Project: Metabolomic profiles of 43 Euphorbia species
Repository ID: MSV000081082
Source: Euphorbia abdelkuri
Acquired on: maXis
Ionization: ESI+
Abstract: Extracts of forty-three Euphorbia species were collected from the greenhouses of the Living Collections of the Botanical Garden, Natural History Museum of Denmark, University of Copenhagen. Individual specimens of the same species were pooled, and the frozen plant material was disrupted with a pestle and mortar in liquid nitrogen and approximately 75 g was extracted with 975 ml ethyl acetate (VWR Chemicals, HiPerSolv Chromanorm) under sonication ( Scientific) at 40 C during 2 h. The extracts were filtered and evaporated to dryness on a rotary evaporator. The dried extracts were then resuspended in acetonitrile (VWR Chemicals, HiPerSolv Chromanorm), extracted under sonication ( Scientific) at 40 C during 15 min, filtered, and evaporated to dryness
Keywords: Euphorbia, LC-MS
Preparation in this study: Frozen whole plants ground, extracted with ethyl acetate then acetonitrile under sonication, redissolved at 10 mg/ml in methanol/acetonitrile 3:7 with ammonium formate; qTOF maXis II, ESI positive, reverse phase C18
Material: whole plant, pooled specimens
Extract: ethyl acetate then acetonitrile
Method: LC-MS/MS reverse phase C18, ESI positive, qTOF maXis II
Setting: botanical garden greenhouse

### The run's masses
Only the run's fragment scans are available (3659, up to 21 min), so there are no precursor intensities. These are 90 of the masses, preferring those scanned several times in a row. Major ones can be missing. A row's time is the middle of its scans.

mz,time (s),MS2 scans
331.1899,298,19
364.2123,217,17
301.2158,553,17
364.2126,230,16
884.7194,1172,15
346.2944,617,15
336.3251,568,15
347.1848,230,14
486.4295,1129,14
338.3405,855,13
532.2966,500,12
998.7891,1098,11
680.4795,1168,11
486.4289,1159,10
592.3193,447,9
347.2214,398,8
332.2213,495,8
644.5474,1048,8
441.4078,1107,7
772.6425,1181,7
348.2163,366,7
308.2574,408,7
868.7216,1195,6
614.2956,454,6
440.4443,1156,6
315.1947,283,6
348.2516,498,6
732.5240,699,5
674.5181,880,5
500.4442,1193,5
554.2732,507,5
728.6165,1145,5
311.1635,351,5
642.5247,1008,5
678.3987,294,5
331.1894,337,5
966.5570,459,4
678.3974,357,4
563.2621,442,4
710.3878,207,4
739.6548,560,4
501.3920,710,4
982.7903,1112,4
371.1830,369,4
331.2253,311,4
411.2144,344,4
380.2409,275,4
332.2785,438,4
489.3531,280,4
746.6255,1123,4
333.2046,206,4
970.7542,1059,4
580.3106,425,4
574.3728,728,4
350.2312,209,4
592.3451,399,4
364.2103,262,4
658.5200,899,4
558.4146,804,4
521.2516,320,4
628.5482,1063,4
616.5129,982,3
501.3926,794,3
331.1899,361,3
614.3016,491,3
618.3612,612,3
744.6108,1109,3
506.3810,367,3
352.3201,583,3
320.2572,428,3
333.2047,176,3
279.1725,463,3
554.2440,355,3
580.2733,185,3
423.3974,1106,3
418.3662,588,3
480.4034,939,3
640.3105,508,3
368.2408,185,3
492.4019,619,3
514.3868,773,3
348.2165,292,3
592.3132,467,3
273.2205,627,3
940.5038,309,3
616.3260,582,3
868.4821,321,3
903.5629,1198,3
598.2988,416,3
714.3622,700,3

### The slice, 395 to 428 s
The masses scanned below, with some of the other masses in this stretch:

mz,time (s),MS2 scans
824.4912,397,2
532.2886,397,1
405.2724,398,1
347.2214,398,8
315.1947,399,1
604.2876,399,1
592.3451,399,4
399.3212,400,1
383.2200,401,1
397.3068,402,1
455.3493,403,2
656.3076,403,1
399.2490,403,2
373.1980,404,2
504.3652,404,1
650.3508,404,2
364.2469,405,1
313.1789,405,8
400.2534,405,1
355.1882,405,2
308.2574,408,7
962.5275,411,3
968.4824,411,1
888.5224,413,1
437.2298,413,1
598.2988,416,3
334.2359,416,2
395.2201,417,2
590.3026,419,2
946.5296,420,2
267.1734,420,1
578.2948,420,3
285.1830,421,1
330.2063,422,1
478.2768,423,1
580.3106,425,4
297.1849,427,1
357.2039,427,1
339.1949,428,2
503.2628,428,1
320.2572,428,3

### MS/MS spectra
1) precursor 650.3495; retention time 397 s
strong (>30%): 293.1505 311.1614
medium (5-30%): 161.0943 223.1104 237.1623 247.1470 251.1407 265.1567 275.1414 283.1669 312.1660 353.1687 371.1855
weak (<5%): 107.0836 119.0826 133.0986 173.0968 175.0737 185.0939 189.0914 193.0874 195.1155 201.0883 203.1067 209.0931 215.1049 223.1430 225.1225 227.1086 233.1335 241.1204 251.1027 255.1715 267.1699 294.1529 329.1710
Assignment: Ion C34H52NO11+, likely [M+NH4]+ of C34H48O11; structure open. (p = 0.94).
Annotated peaks: m/z 161.0943 C11H13O+; m/z 195.1155 C15H15+; m/z 223.1104 C16H15O+; m/z 237.1623 C18H21+; m/z 247.1470 C19H19+; m/z 251.1407 C18H19O+; m/z 265.1567 C19H21O+; m/z 275.1414 C20H19O+; m/z 283.1669 C19H23O2+; m/z 293.1505 C20H21O2+; m/z 311.1614 C20H23O3+

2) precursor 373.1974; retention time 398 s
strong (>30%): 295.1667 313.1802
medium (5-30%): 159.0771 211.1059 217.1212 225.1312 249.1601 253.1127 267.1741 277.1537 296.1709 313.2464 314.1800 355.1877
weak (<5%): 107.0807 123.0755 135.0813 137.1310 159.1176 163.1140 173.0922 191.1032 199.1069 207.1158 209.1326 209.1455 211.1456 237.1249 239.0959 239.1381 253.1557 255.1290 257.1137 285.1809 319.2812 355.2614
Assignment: Tentative composition C22H29O5+. A better scan would help confirm this.

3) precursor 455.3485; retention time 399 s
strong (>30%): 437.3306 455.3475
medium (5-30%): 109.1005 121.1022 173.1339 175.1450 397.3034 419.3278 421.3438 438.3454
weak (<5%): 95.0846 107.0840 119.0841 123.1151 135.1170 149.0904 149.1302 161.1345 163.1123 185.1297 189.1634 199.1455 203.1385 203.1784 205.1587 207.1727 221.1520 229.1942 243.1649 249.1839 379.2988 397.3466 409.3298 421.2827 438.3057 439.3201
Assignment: Composition C30H47O3+; not identified further.

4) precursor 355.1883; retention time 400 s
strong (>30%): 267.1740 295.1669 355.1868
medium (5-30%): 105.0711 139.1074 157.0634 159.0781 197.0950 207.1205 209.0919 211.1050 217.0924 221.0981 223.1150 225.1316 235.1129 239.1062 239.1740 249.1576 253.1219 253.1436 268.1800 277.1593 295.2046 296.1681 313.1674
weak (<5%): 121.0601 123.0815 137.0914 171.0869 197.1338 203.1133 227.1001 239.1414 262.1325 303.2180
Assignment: Composition C22H27O4+; not identified further. A better scan would help confirm this.

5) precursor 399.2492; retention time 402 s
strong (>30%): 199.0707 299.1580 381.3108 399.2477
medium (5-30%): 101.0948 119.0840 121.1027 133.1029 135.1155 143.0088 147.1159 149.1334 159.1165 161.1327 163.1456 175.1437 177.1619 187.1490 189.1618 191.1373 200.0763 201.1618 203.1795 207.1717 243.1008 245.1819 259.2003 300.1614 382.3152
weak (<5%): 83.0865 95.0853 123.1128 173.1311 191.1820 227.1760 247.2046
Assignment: Tentative composition C18H40O7P+.

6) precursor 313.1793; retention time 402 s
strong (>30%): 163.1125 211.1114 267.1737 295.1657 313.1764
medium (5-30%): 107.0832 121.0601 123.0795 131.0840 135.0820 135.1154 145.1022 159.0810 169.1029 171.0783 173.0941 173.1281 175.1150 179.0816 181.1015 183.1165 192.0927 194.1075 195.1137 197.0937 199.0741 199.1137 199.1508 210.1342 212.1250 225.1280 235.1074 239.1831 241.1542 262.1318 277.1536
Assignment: Tentative composition C20H25O3+.

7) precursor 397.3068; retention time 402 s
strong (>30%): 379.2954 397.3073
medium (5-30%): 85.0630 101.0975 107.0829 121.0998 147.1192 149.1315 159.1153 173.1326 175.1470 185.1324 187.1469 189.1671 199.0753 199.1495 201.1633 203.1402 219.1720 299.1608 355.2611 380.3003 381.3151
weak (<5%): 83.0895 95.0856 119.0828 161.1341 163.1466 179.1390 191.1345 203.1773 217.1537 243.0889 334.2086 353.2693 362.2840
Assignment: Tentative composition C27H41O2+. May be an in-source fragment.

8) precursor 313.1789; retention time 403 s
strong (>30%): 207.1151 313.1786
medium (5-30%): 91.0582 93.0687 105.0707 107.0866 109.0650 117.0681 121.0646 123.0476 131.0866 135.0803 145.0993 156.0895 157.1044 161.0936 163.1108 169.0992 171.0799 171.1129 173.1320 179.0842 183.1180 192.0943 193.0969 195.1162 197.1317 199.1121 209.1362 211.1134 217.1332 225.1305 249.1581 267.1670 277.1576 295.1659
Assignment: Tentative composition C20H25O3+.

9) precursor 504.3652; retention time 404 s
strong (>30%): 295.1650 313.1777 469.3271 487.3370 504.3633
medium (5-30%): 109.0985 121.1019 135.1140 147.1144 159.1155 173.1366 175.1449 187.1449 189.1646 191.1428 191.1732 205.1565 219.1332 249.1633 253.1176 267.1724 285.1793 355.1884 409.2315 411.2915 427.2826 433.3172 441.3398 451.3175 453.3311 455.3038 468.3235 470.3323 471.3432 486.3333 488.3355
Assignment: Tentative composition C30H50NO5+. (p = 0.85).
Annotated peaks: m/z 159.1155 C12H15+; m/z 205.1565 C14H21O+; m/z 249.1633 C19H21+; m/z 267.1724 C19H23O+; m/z 427.2826 C27H39O4+; m/z 451.3175 C30H43O3+ (2 H2O + NH3 lost); m/z 469.3271 C30H45O4+ (H2O + NH3 lost); m/z 487.3370 C30H47O5+ (NH3 lost); m/z 488.3355 C29H46NO5+ (CH4 lost); m/z 504.3633 precursor
Ranked candidates for C30H46O5 [M+NH4]+: Quillaic acid, CC1(C)CCC2(C(=O)O)C(O)CC3(C)C(=CCC4C5(C)CCC(O)C(C)(C=O)C5CCC43C)C2C1, p=18%; none of these, p=82%

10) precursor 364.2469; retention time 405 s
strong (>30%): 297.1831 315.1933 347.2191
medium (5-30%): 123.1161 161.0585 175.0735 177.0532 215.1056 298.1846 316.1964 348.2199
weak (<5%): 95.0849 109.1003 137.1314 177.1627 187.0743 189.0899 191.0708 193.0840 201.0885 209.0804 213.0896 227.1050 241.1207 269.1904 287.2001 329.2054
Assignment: Composition C21H34NO4+; not identified further. (p = 1.00).
Annotated peaks: m/z 123.1161 C9H15+; m/z 161.0585 C10H9O2+; m/z 175.0735 C11H11O2+; m/z 177.0532 C10H9O3+; m/z 187.0743 C12H11O2+; m/z 297.1831 C20H25O2+; m/z 315.1933 C20H27O3+; m/z 347.2191 C21H31O4+ (NH3 lost)

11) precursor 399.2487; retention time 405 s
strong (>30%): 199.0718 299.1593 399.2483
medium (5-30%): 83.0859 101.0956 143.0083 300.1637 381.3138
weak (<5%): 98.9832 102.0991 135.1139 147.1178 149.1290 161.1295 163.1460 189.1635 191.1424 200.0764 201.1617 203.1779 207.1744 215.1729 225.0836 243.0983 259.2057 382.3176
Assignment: Likely Tri(butoxyethyl)phosphate, CCCCOCCOP(=O)(OCCOCCCC)OCCOCCCC (C18H39O7P, [M+H]+). (p = 0.88).
Annotated peaks: m/z 83.0859 C6H11+; m/z 101.0956 C6H13O+ (*CCOCCCC); m/z 199.0718 C6H16O5P+; m/z 243.0983 C8H20O6P+; m/z 299.1593 C12H28O6P+ (*OP(=O)(OCCOCCCC)OCCOCCCC); m/z 399.2483 precursor
Ranked candidates for C18H39O7P [M+H]+: Tri(butoxyethyl)phosphate, CCCCOCCOP(=O)(OCCOCCCC)OCCOCCCC, p=88%; none of these, p=12%

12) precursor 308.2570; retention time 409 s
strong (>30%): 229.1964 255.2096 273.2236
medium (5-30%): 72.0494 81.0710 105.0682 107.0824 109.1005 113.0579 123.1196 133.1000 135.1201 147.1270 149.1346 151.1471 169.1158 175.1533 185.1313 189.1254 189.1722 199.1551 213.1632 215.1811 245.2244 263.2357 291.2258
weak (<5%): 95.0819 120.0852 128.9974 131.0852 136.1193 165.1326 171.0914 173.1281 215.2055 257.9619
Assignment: Composition C19H34NO2+; not identified further. A better scan would help confirm this.

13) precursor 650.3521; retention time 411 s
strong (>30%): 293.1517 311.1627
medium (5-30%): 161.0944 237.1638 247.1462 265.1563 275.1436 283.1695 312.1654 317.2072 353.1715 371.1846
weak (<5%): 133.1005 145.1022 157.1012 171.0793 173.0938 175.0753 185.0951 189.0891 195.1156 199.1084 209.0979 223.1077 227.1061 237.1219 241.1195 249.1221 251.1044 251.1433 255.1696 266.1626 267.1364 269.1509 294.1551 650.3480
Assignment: Ion C34H52NO11+, likely [M+NH4]+ of C34H48O11; structure open. (p = 0.94).
Annotated peaks: m/z 161.0944 C11H13O+; m/z 195.1156 C15H15+; m/z 227.1061 C15H15O2+; m/z 247.1462 C19H19+; m/z 265.1563 C19H21O+; m/z 293.1517 C20H21O2+; m/z 311.1627 C20H23O3+; m/z 353.1715 C22H25O4+; m/z 371.1846 C22H27O5+; m/z 650.3480 precursor

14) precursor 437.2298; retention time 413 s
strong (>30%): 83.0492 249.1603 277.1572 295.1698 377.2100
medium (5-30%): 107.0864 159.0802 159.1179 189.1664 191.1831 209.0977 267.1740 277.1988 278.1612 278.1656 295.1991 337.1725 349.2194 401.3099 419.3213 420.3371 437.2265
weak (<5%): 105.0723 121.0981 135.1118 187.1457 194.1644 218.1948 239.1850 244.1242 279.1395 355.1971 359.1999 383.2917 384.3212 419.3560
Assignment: Composition C27H33O5+; not identified further. (p = 0.92).
Annotated peaks: m/z 83.0492 C5H7O+; m/z 159.0802 C11H11O+; m/z 277.1572 C20H21O+; m/z 278.1656 C20H22O+•; m/z 359.1999 C25H27O2+ (C2H6O3 lost); m/z 377.2100 C25H29O3+ (C2H4O2 lost); m/z 437.2265 precursor

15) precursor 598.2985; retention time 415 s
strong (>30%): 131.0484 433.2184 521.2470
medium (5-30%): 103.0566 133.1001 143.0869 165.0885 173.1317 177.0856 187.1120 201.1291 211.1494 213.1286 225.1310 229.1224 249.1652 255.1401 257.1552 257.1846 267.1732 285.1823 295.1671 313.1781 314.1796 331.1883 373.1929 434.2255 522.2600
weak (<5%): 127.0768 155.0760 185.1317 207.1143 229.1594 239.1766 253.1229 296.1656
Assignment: Ion C33H44NO9+, likely [M+NH4]+ of C33H40O9; structure open. (p = 0.96).
Annotated peaks: m/z 131.0484 C9H7O+; m/z 133.1001 C10H13+; m/z 173.1317 C13H17+; m/z 185.1317 C14H17+; m/z 225.1310 C9H21O6+; m/z 267.1732 C19H23O+; m/z 285.1823 C19H25O2+; m/z 295.1671 C20H23O2+; m/z 313.1781 C20H25O3+; m/z 331.1883 C20H27O4+; m/z 433.2184 C24H33O7+

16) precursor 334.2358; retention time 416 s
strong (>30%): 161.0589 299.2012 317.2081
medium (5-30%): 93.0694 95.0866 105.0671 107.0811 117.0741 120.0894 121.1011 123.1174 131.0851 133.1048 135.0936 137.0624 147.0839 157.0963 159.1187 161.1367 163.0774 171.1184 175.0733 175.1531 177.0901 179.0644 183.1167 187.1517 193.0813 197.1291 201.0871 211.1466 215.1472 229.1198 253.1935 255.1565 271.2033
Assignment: Ion C20H32NO3+, likely [M+NH4]+ of C20H28O3; structure open.

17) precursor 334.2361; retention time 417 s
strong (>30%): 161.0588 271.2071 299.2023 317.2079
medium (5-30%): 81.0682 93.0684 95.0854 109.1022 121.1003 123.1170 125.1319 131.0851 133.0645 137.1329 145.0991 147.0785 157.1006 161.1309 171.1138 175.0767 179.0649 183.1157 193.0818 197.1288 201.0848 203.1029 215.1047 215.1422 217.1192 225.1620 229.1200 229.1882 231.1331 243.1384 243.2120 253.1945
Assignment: Ion C20H32NO3+, likely [M+NH4]+ of C20H28O3; structure open. (p = 0.96).
Annotated peaks: m/z 93.0684 C7H9+; m/z 95.0854 C7H11+; m/z 125.1319 C9H17+; m/z 131.0851 C10H11+; m/z 133.0645 C9H9O+; m/z 147.0785 C10H11O+; m/z 157.1006 C12H13+; m/z 161.0588 C10H9O2+; m/z 161.1309 C12H17+; m/z 183.1157 C14H15+; m/z 215.1422 C15H19O+; m/z 225.1620 C17H21+; m/z 253.1945 C19H25+; m/z 317.2079 C20H29O3+ (NH3 lost)

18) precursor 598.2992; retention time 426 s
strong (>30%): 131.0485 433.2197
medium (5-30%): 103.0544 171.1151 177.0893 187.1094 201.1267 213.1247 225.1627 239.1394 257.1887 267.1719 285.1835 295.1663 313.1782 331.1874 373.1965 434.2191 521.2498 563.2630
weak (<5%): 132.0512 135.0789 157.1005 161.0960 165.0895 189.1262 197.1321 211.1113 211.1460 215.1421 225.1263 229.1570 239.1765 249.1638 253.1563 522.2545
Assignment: Ion C33H44NO9+, likely [M+NH4]+ of C33H40O9; structure open. (p = 0.99).
Annotated peaks: m/z 103.0544 C8H7+; m/z 131.0485 C9H7O+; m/z 135.0789 C9H11O+; m/z 165.0895 C10H13O2+; m/z 171.1151 C13H15+; m/z 177.0893 C11H13O2+; m/z 189.1262 C13H17O+; m/z 197.1321 C15H17+; m/z 201.1267 C14H17O+; m/z 211.1460 C16H19+; m/z 225.1263 C16H17O+; m/z 225.1627 C17H21+; m/z 229.1570 C16H21O+; m/z 253.1563 C18H21O+; m/z 257.1887 C18H25O+; m/z 267.1719 C19H23O+; m/z 285.1835 C19H25O2+; m/z 295.1663 C20H23O2+; m/z 313.1782 C20H25O3+; m/z 331.1874 C20H27O4+; m/z 433.2197 C24H33O7+; m/z 521.2498 C31H37O7+ (C2H7NO2 lost)

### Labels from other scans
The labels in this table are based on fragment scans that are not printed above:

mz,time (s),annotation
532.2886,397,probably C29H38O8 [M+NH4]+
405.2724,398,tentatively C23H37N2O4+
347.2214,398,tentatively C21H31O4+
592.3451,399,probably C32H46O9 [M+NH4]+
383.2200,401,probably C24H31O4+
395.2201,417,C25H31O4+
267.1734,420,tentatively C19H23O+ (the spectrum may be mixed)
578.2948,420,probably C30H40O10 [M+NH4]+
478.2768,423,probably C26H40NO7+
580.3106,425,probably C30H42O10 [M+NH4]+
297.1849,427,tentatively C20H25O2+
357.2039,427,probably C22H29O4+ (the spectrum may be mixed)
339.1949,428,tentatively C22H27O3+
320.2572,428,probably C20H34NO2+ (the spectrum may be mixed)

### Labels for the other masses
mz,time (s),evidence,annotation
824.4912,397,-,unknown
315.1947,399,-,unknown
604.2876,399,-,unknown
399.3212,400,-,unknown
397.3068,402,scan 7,tentatively C27H41O2+
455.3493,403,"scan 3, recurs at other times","probably C30H47O3+ (perhaps background, or a peak's tail)"
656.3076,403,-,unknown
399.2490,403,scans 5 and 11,"likely Tri(butoxyethyl)phosphate, C18H39O7P [M+H]+, usually a lab contaminant"
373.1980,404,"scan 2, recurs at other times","tentatively C22H29O5+ (perhaps background, or a peak's tail)"
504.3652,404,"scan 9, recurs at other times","tentatively C30H50NO5+ (perhaps background, or a peak's tail)"
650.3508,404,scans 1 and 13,probably C34H48O11 [M+NH4]+
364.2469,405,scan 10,C21H34NO4+
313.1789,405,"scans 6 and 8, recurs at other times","tentatively C20H25O3+ (perhaps background, or a peak's tail)"
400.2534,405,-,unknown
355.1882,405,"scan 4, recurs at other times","probably C22H27O4+ (perhaps background, or a peak's tail)"
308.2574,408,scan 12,probably C19H34NO2+
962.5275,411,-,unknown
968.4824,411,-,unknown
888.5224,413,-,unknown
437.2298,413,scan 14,C27H33O5+
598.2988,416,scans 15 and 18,probably C33H40O9 [M+NH4]+
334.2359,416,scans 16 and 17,probably C20H28O3 [M+NH4]+
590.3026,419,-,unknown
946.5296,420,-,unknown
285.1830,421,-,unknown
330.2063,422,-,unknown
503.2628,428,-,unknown